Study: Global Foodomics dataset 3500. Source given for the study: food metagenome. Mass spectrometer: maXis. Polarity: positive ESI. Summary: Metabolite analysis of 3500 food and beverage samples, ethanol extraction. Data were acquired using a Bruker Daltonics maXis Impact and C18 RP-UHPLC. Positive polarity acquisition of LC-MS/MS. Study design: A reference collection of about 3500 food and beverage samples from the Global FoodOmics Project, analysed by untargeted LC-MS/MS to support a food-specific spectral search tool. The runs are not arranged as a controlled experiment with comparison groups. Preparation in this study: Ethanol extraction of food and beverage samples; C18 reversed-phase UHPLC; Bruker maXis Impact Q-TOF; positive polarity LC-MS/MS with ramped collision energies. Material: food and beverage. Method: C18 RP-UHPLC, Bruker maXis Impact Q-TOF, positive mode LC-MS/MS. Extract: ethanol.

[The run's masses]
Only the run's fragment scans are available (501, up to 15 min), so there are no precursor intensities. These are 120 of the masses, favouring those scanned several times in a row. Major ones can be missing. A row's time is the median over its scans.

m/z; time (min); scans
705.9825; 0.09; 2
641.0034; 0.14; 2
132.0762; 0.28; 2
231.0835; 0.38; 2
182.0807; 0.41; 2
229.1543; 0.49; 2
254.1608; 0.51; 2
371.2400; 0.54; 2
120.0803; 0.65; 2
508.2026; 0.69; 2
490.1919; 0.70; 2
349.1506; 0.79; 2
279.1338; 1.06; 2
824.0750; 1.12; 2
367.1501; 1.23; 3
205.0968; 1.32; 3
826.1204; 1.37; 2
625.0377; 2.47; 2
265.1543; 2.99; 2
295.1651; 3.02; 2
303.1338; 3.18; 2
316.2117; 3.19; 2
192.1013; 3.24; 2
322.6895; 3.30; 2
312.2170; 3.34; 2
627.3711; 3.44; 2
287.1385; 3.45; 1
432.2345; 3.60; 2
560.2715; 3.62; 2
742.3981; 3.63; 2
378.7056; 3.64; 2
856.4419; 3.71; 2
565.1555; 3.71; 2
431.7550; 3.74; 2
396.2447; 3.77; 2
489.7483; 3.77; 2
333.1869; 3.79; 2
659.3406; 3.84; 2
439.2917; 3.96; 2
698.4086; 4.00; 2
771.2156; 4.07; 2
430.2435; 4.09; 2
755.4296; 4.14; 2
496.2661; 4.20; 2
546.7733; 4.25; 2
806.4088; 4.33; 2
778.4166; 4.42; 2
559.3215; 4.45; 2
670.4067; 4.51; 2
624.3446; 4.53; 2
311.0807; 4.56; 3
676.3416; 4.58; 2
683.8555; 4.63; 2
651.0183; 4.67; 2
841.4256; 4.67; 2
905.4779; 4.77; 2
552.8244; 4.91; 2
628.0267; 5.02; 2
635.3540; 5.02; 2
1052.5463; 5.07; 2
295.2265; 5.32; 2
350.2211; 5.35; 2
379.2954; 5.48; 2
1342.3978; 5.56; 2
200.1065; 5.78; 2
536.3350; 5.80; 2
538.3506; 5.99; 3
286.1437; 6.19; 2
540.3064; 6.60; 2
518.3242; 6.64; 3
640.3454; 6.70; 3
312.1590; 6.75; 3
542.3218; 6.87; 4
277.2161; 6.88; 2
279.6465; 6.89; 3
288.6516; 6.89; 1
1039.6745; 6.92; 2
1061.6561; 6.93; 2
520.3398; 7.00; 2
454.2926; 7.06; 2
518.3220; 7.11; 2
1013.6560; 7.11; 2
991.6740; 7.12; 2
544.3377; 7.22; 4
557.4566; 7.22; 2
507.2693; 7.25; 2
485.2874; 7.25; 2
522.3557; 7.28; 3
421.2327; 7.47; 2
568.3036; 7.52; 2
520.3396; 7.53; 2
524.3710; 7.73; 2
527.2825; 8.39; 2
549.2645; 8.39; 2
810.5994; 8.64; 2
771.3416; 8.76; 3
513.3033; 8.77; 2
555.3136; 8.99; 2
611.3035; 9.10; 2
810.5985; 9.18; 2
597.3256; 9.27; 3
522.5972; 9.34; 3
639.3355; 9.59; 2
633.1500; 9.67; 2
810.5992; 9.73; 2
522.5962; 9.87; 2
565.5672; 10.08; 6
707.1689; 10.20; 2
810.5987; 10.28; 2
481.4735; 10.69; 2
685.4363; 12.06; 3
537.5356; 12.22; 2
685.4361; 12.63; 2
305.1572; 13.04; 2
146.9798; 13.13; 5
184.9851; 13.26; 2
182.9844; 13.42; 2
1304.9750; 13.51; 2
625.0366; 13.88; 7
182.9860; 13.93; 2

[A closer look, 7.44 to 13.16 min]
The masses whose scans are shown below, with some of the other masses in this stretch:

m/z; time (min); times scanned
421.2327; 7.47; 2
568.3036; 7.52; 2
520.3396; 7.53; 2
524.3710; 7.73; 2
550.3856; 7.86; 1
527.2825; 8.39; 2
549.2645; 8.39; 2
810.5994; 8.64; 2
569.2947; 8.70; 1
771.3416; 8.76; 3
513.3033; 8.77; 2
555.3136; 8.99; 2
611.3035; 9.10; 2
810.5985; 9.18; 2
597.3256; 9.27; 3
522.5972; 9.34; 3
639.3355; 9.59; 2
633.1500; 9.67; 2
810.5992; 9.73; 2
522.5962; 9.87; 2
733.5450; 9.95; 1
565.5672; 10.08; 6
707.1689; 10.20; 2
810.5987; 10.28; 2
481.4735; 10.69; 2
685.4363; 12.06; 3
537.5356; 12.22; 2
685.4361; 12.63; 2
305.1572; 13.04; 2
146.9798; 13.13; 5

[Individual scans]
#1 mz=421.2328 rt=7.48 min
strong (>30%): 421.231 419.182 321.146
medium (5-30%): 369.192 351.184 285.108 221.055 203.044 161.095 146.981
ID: Ion formula C18H39NaO7P+; adduct and structure open.

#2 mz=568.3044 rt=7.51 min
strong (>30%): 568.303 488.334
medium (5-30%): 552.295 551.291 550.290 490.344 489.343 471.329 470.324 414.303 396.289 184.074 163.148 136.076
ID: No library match. No confident formula. Losses from the precursor: H3PO4 to 470.324. By mass alone: 163.148 C12H19+, 136.076 C8H10NO+.

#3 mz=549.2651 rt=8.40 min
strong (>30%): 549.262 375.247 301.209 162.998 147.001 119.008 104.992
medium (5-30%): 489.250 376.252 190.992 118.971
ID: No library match. Candidate ion formulas, none certain: C27H42N4O4PS+, score 0.15.

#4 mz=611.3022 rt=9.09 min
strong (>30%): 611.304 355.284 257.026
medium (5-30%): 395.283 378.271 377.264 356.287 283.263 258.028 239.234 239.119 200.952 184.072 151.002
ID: C29H48NaO12+; most likely C29H48O12 as [M+Na]+. No structure assigned. Estimated probability 0.89. Likely class: Carboxylic acids and derivatives.
Fragment ions:
- 257.026 = C8H10NaO8+
- 283.263 = C18H35O2+
- 355.284 = C21H39O4+
- 377.264 = C21H38NaO4+
- 611.304 = precursor
Possible structures for C29H48O12 [M+Na]+ (probability):
- 0.16 CCCCCCCCCCCCCCCC(=O)OCC(COC(=O)C(OC(C)=O)C(OC(C)=O)C(=O)O)OC(C)=O (in silico)
- 0.05 CCCCCCCCCCCCCCCC(=O)OC(COC(C)=O)COC(=O)C(OC(C)=O)C(OC(C)=O)C(=O)O (in silico)
- 0.79 other

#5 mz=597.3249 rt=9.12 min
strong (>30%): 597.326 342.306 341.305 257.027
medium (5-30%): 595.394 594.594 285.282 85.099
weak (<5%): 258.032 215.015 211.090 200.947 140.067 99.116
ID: C29H50NaO11+; most likely C29H50O11 as [M+Na]+. No structure assigned. Estimated probability 0.91. Likely class: Carboxylic acids and derivatives. This scan alone may not settle the call.
Fragment ions:
- 215.015 = C6H8NaO7+
- 341.305 = C21H41O3+
- 597.326 = precursor
Possible structures for C29H50O11 [M+Na]+ (probability):
- 0.25 CCCCCCCCCCCCCCCCCC(=O)OCC(O)COC(=O)C(OC(C)=O)C(OC(C)=O)C(=O)O
- 0.09 CCCCCCCCCCCCCCCCCC(=O)OCC(O)COC(=O)C(OC(C)=O)C(OCC=O)C(=O)O
- 0.06 CCCCCCCCCCCCCCCCCC(=O)OCC(CO)OC(=O)C(OC(C)=O)C(OC(C)=O)C(=O)O
- 0.60 other

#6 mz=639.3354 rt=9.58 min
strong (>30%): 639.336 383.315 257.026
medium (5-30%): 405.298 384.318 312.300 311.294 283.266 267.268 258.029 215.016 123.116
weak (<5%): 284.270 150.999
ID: [M+Na]+ of C31H52O12; a weak lead is CCCCCCCCCCCCCCCCCC(=O)OCC(COC(=O)C(OC(C)=O)C(OC(C)=O)C(=O)O)OC(C)=O or something close to it. Estimated probability 0.62. Likely class: Carboxylic acids and derivatives.
Fragment ions:
- 123.116 = C9H15+
- 150.999 = C5H4NaO4+
- 215.016 = C6H8NaO7+
- 257.026 = C8H10NaO8+
- 267.268 = C18H35O+
- 311.294 = C20H39O2+
- 383.315 = C23H43O4+
- 639.336 = precursor

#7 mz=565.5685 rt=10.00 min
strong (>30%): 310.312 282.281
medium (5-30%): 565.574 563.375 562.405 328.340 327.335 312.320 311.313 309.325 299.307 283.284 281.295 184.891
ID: Tentative composition C36H73N2O2+. This spectrum alone may not be enough to confirm it.

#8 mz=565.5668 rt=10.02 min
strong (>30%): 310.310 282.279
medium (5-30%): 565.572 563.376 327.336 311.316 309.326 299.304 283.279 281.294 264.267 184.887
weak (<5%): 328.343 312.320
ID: [M+H]+ of C36H72N2O2; a weak lead is N-[2-(hexadecanoylamino)ethyl]octadecanamide, CCCCCCCCCCCCCCCCCC(=O)NCCNC(=O)CCCCCCCCCCCCCCC or something close to it. Estimated probability 0.52. Likely class: Fatty Acyls.
Fragment ions:
- 264.267 = C18H34N+
- 281.294 = C18H37N2+
- 282.279 = C18H36NO+
- 299.304 = C18H39N2O+
- 309.326 = C20H41N2+
- 310.310 = C20H40NO+
- 327.336 = C20H43N2O+
Possible structures for C36H72N2O2 [M+H]+ (probability):
- 0.43 N-[2-(hexadecanoylamino)ethyl]octadecanamide, CCCCCCCCCCCCCCCCCC(=O)NCCNC(=O)CCCCCCCCCCCCCCC
- 0.57 other

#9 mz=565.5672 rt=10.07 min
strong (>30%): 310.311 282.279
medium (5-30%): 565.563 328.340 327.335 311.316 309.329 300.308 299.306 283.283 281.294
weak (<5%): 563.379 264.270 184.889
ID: [M+H]+ of C36H72N2O2; a weak lead is N-[2-(hexadecanoylamino)ethyl]octadecanamide, CCCCCCCCCCCCCCCCCC(=O)NCCNC(=O)CCCCCCCCCCCCCCC or something close to it. Estimated probability 0.52. Likely class: Fatty Acyls.
Fragment ions:
- 281.294 = C18H37N2+
- 282.279 = C18H36NO+
- 299.306 = C18H39N2O+
- 310.311 = C20H40NO+
- 327.335 = C20H43N2O+
- 565.563 = precursor
Possible structures for C36H72N2O2 [M+H]+ (probability):
- 0.43 N-[2-(hexadecanoylamino)ethyl]octadecanamide, CCCCCCCCCCCCCCCCCC(=O)NCCNC(=O)CCCCCCCCCCCCCCC
- 0.57 other

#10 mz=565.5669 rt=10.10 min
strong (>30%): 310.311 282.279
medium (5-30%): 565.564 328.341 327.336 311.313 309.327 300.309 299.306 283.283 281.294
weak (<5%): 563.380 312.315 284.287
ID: [M+H]+ of C36H72N2O2; a weak lead is N-[2-(hexadecanoylamino)ethyl]octadecanamide, CCCCCCCCCCCCCCCCCC(=O)NCCNC(=O)CCCCCCCCCCCCCCC or something close to it. Estimated probability 0.52. Likely class: Fatty Acyls.
Fragment ions:
- 281.294 = C18H37N2+
- 282.279 = C18H36NO+
- 299.306 = C18H39N2O+
- 309.327 = C20H41N2+
- 310.311 = C20H40NO+
- 327.336 = C20H43N2O+
- 565.564 = precursor
Possible structures for C36H72N2O2 [M+H]+ (probability):
- 0.43 N-[2-(hexadecanoylamino)ethyl]octadecanamide, CCCCCCCCCCCCCCCCCC(=O)NCCNC(=O)CCCCCCCCCCCCCCC
- 0.57 other

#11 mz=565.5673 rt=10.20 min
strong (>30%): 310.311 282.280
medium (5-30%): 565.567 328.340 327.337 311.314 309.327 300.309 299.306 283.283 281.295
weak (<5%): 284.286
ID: [M+H]+ of C36H72N2O2; a weak lead is N-[2-(hexadecanoylamino)ethyl]octadecanamide, CCCCCCCCCCCCCCCCCC(=O)NCCNC(=O)CCCCCCCCCCCCCCC or something close to it. Estimated probability 0.52. Likely class: Fatty Acyls.
Fragment ions:
- 281.295 = C18H37N2+
- 282.280 = C18H36NO+
- 299.306 = C18H39N2O+
- 309.327 = C20H41N2+
- 310.311 = C20H40NO+
- 327.337 = C20H43N2O+
- 565.567 = precursor
Possible structures for C36H72N2O2 [M+H]+ (probability):
- 0.43 N-[2-(hexadecanoylamino)ethyl]octadecanamide, CCCCCCCCCCCCCCCCCC(=O)NCCNC(=O)CCCCCCCCCCCCCCC
- 0.57 other

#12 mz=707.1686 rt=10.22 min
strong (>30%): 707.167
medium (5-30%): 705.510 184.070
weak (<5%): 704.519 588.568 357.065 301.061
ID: Reads as siloxane background ion. This scan alone may not settle the call. Estimated probability 0.93.

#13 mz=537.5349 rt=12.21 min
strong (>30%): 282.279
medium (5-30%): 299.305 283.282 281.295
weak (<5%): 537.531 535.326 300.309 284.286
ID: [M+H]+ of C34H68N2O2; a weak lead is N-[2-(hexadecanoylamino)ethyl]hexadecanamide, CCCCCCCCCCCCCCCC(=O)NCCNC(=O)CCCCCCCCCCCCCCC or something close to it. Estimated probability 0.68. Likely class: Fatty Acyls.
Fragment ions:
- 281.295 = C18H37N2+
- 282.279 = C18H36NO+
- 299.305 = C18H39N2O+
- 537.531 = precursor

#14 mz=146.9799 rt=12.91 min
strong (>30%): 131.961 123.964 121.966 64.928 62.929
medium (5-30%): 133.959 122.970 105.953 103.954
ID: Reads as inorganic or metal-containing ion. Estimated probability 0.80.

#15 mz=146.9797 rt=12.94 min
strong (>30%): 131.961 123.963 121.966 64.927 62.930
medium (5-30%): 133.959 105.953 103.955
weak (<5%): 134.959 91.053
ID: Reads as inorganic or metal-containing ion. Estimated probability 0.80.

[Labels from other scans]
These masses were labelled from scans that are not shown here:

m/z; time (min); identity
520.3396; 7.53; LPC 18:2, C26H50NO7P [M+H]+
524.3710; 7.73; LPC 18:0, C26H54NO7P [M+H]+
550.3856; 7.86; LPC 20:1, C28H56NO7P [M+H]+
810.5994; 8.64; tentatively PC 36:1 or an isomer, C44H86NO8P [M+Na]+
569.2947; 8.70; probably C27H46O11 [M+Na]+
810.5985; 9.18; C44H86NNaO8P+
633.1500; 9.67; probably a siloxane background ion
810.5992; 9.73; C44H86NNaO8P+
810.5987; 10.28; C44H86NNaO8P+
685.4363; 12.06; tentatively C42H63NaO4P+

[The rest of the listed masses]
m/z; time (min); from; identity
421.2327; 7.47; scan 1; probably C18H39NaO7P+
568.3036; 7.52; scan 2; no label
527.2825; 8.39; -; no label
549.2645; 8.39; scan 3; no label
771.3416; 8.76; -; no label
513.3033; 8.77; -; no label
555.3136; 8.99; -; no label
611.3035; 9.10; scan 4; probably C29H48O12 [M+Na]+
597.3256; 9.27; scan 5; probably C29H50O11 [M+Na]+
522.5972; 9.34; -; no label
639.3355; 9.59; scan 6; tentatively CCCCCCCCCCCCCCCCCC(=O)OCC(COC(=O)C(OC(C)=O)C(OC(C)=O)C(=O)O)OC(C)=O or an isomer, C31H52O12 [M+Na]+
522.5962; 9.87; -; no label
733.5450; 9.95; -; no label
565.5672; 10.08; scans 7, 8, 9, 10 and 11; tentatively N-[2-(hexadecanoylamino)ethyl]octadecanamide or an isomer, C36H72N2O2 [M+H]+, usually a lab contaminant
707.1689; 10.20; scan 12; probably a siloxane background ion
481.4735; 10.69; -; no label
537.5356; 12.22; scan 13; tentatively N-[2-(hexadecanoylamino)ethyl]hexadecanamide or an isomer, C34H68N2O2 [M+H]+, usually a lab contaminant
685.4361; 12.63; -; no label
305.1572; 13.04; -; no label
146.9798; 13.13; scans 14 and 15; probably an inorganic or metal-containing ion